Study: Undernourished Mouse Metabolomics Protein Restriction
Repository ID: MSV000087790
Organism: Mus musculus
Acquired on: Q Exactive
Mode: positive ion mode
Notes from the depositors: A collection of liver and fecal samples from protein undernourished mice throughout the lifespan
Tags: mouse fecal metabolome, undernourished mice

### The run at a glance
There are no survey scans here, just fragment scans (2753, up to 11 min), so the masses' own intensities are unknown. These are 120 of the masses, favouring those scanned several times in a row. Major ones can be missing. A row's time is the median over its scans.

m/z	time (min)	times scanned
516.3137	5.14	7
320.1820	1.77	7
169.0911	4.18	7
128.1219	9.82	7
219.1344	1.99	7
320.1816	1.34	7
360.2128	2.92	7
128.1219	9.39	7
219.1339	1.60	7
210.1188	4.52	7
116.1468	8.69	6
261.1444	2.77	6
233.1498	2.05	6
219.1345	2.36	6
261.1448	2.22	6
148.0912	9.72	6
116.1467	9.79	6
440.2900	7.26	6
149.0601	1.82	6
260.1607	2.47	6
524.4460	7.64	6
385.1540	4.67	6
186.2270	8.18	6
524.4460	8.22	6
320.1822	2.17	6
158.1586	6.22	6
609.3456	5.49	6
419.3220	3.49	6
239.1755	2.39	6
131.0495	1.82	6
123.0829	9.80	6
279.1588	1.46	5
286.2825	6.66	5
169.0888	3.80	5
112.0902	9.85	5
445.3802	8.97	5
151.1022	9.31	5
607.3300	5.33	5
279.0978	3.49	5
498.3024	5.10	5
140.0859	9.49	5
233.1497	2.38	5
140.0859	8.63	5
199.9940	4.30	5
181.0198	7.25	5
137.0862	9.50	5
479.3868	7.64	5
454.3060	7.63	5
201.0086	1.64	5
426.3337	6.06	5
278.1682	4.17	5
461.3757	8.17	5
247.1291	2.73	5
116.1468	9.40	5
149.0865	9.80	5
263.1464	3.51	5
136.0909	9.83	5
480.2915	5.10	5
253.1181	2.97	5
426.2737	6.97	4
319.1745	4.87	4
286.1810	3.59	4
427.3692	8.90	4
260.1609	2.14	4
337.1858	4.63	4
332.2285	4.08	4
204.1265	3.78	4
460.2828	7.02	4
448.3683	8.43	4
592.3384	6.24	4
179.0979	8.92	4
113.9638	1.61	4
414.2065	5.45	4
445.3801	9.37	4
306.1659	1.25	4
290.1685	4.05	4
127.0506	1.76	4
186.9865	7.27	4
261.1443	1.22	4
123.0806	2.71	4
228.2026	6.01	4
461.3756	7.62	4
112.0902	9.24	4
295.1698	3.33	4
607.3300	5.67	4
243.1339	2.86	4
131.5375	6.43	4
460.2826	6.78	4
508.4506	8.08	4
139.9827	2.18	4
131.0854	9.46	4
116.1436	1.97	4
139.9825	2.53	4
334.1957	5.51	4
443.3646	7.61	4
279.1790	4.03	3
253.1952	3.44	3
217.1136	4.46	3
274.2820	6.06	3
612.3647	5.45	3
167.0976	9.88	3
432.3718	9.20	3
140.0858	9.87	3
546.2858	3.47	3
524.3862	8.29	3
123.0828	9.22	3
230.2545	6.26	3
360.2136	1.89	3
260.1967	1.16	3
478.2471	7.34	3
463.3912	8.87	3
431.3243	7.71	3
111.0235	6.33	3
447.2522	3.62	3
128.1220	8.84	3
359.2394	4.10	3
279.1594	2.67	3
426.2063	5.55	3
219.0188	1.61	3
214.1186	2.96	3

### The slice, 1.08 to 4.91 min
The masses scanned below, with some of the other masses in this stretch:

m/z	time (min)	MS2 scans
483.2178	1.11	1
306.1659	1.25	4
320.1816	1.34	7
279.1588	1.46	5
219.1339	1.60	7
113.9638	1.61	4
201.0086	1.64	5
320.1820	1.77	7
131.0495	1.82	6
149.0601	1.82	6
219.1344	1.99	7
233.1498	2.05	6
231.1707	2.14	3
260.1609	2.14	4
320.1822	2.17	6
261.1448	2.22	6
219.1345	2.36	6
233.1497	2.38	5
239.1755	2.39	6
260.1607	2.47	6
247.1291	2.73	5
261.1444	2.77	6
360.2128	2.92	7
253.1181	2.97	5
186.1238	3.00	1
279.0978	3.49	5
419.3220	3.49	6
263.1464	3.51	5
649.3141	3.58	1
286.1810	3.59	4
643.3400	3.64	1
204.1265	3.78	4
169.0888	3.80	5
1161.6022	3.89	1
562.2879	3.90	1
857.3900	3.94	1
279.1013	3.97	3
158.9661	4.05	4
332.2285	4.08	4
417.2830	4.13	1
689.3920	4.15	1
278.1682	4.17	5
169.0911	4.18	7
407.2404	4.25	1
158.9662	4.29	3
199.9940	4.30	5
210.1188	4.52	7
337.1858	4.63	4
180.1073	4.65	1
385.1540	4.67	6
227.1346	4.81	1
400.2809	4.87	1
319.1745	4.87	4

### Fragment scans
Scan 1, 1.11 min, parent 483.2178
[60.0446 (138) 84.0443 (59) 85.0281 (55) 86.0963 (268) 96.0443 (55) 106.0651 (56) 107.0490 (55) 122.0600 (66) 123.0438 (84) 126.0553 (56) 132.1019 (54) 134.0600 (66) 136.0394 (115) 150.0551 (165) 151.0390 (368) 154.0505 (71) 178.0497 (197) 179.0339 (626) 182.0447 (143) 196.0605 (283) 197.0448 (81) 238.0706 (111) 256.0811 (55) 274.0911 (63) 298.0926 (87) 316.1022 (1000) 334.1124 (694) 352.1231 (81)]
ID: Small ions: 154.0505 C7H8NO3+, 122.0600 C7H8NO+, 86.0963 C5H12N+, 84.0443 C4H6NO+, 60.0446 C2H6NO+.

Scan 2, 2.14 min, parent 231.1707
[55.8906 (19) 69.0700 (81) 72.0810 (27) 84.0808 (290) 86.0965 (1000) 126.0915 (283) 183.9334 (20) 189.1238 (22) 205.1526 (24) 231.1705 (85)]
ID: Fragments: 126.0915 C7H12NO+, 86.0965 C5H12N+, 84.0808 C5H10N+. [M+H]+ of C11H22N2O3; a weak lead is H-Ile-Val-OH, CCC(C)C(N)C(=O)NC(C(=O)O)C(C)C or something close to it. Estimated probability 0.54.
Structure candidates for C11H22N2O3 [M+H]+, most likely first: H-Ile-Val-OH, CCC(C)C(N)C(=O)NC(C(=O)O)C(C)C: 0.50 | Leucylvaline, CC(C)CC(N)C(=O)NC(C(=O)O)C(C)C: 0.06 | something else: 0.44

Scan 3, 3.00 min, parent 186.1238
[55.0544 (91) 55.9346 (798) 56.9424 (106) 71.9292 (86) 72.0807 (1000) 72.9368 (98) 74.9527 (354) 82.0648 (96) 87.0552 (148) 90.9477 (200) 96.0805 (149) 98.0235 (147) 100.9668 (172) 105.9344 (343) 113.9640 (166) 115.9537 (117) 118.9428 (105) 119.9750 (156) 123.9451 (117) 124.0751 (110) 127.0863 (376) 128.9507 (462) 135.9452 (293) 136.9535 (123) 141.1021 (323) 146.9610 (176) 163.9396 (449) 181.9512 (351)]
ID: Losses from the precursor: CH3NO to 141.1021. Tentative composition C8H16N3O2+. A better scan would help confirm this. Much of the strong signal is not assigned to this ion.

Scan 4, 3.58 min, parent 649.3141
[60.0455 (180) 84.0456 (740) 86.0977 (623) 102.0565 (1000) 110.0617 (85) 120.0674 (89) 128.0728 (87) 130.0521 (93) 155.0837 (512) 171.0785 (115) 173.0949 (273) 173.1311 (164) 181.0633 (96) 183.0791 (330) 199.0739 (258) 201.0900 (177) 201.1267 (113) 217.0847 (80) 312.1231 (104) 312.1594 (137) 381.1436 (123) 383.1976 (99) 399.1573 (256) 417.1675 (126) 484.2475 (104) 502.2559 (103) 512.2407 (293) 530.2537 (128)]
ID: Tentative composition C28H46N6NaO10+. Another ion of the same compound would help confirm this. Estimated probability 0.54.

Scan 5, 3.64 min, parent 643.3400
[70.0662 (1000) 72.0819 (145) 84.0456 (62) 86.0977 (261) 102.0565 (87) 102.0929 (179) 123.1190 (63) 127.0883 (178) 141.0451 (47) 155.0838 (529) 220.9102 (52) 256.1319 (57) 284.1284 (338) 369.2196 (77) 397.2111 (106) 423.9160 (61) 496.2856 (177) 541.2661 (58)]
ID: Tentative composition C27H47N8O10+. Another ion of the same compound would help confirm this.

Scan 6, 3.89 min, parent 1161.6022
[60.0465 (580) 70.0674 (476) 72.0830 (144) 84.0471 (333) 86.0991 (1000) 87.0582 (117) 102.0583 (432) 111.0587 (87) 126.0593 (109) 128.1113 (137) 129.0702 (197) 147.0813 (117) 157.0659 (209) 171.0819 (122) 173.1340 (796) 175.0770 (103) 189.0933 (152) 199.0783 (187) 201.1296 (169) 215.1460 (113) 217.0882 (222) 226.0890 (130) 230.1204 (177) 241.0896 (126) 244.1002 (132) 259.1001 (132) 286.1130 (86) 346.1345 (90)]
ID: Small ions: 129.0702 C10H9+.

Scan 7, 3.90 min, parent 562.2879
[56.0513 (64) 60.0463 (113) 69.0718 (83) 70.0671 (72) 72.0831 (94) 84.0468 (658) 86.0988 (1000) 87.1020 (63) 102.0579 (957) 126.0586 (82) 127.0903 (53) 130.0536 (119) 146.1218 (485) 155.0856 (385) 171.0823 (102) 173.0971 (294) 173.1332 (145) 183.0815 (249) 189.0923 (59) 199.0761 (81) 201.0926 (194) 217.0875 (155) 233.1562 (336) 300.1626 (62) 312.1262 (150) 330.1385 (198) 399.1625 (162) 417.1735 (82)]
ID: Small ions: 173.1332 C13H17+, 155.0856 C12H11+.

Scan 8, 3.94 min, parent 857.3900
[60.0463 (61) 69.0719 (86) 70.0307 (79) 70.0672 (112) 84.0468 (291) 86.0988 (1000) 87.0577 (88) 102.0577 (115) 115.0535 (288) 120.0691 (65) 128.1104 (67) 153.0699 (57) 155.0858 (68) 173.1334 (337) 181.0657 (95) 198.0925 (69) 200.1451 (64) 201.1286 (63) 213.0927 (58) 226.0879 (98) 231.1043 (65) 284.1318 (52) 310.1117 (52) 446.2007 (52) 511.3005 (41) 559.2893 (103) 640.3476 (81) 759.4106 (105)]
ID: Tentative composition C36H57N8O16+. Another ion of the same compound would help confirm this. Much of the strong signal is not assigned to this ion.

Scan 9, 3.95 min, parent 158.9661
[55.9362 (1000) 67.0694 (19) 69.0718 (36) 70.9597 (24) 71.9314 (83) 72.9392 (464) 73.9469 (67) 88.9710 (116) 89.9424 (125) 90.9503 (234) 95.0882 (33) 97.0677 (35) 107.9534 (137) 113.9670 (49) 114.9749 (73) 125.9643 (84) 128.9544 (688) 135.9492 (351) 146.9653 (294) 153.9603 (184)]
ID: Reads as salt cluster ion. Estimated probability 0.80.

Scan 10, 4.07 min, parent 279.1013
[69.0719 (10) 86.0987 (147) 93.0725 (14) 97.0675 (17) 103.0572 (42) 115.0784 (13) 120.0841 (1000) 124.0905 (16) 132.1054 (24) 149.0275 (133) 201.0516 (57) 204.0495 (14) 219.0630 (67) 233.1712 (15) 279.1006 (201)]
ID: Tentative composition C10H19N2O5S+. This spectrum alone may not be enough to confirm it. Estimated probability 0.78.
Structure candidates for C10H18N2O5S [M+H]+, most likely first: Met-Glu, CSCCC(N)C(=O)NC(CCC(=O)O)C(=O)O: 0.37 | something else: 0.63

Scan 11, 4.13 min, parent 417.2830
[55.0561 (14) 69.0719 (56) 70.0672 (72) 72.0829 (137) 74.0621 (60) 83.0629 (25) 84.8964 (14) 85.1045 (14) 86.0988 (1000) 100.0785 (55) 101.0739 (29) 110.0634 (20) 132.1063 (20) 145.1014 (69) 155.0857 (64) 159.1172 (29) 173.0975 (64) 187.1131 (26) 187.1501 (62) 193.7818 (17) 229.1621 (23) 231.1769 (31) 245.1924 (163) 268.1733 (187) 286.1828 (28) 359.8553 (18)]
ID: Small ions: 155.0857 C12H11+, 145.1014 C11H13+.

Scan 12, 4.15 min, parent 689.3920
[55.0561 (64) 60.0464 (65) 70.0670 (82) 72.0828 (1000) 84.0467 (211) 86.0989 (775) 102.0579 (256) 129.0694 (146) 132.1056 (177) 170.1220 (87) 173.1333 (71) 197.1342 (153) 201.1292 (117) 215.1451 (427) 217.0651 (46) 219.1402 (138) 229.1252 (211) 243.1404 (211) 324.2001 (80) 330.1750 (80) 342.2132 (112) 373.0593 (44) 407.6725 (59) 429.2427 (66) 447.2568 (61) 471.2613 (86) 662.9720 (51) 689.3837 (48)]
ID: Small ions: 173.1333 C13H17+, 129.0694 C10H9+.

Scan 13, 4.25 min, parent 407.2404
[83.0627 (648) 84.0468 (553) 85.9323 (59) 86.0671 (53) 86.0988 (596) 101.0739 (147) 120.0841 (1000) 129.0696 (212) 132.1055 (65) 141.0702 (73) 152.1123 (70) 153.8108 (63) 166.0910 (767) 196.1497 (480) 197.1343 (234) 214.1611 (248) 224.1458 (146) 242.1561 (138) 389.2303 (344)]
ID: Losses from the precursor: H2O to 389.2303. Small ions: 141.0702 C11H9+, 129.0696 C10H9+.

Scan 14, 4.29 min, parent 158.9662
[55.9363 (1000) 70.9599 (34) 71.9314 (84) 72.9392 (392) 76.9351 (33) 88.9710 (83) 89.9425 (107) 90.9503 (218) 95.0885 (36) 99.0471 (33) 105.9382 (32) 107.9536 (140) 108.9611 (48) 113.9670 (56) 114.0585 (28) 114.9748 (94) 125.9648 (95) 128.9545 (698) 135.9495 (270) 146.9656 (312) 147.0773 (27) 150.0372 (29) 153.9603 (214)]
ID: Reads as salt cluster ion. Estimated probability 0.80.

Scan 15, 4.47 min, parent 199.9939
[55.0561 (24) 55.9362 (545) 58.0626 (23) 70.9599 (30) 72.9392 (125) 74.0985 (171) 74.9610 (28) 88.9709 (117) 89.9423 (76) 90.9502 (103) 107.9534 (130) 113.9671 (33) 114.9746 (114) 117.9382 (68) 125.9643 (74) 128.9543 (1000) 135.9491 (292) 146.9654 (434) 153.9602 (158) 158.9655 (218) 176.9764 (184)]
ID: Reads as inorganic or metal-containing ion. Estimated probability 0.80.

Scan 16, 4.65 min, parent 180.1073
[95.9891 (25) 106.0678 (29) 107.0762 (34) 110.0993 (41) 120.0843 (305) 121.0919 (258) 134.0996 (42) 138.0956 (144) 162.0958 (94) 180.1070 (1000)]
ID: Losses from the precursor: H2O to 162.0958, C2H2O to 138.0956.

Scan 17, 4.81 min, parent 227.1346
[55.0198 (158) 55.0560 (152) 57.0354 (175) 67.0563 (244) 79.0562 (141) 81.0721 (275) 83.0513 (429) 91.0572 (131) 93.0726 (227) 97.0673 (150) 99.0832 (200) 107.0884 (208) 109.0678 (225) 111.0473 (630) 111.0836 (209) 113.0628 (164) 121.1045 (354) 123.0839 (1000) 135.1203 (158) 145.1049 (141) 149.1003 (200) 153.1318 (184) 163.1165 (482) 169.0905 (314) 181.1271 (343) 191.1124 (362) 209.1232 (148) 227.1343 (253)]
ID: Losses from the precursor: H2O to 209.1232, 2 H2O to 191.1124.

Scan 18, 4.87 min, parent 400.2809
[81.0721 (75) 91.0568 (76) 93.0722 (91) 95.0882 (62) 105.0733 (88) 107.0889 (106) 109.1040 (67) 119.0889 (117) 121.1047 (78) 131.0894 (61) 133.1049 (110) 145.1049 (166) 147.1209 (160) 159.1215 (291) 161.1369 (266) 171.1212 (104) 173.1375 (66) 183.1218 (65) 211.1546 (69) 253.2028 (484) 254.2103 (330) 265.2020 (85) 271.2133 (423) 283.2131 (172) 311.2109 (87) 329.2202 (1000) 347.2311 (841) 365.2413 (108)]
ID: Ranked ion formulas (unconfirmed): C20H38N3O5+ 0.24.

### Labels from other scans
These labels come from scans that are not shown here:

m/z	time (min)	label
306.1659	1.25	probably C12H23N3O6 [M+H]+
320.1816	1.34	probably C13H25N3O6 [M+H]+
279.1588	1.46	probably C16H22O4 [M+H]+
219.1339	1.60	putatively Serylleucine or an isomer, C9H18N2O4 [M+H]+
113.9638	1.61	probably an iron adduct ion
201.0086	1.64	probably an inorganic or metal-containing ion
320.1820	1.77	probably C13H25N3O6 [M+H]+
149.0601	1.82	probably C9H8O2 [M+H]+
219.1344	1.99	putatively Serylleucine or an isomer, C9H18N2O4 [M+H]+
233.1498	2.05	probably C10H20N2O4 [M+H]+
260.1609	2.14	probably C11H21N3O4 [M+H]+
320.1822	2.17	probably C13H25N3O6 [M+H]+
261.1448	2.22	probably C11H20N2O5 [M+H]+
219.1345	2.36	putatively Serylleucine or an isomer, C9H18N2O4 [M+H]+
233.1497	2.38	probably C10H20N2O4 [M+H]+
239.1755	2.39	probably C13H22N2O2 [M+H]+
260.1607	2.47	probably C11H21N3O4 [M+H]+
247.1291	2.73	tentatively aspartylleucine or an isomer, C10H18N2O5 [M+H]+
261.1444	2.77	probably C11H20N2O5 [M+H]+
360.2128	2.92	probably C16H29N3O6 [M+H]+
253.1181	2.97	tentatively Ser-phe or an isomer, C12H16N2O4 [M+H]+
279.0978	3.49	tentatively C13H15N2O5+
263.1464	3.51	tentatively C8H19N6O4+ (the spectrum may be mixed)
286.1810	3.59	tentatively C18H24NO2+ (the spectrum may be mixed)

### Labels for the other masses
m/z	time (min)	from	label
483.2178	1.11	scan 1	unlabelled
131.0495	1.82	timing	probably [M+H-H2O]+ of the molecule that gives 149.0601 (C9H8O2)
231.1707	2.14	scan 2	tentatively H-Ile-Val-OH or an isomer, C11H22N2O3 [M+H]+
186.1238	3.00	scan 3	tentatively C8H16N3O2+ (the spectrum may be mixed)
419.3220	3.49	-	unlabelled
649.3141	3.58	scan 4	tentatively C28H46N6NaO10+
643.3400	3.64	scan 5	tentatively C27H47N8O10+
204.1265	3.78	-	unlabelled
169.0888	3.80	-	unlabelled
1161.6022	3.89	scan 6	unlabelled
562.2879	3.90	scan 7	unlabelled
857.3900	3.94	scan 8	tentatively C36H57N8O16+ (the spectrum may be mixed)
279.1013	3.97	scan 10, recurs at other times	tentatively C10H19N2O5S+ (perhaps background, or a peak's tail)
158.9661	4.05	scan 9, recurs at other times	probably a salt cluster ion (perhaps background, or a peak's tail)
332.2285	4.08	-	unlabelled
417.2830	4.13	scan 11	unlabelled
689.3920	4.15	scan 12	unlabelled
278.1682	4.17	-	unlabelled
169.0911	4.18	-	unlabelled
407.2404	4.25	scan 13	unlabelled
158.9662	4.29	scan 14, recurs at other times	probably a salt cluster ion (perhaps background, or a peak's tail)
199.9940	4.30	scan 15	probably an inorganic or metal-containing ion
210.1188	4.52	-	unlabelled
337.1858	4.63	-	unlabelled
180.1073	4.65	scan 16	unlabelled
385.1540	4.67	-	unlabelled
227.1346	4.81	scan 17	unlabelled
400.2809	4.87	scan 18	unlabelled
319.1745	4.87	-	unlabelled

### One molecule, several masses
- At 1.82 min, 2 masses probably come from one molecule, C9H8O2: 149.0601 [M+H]+ and 131.0495 [M+H-H2O]+.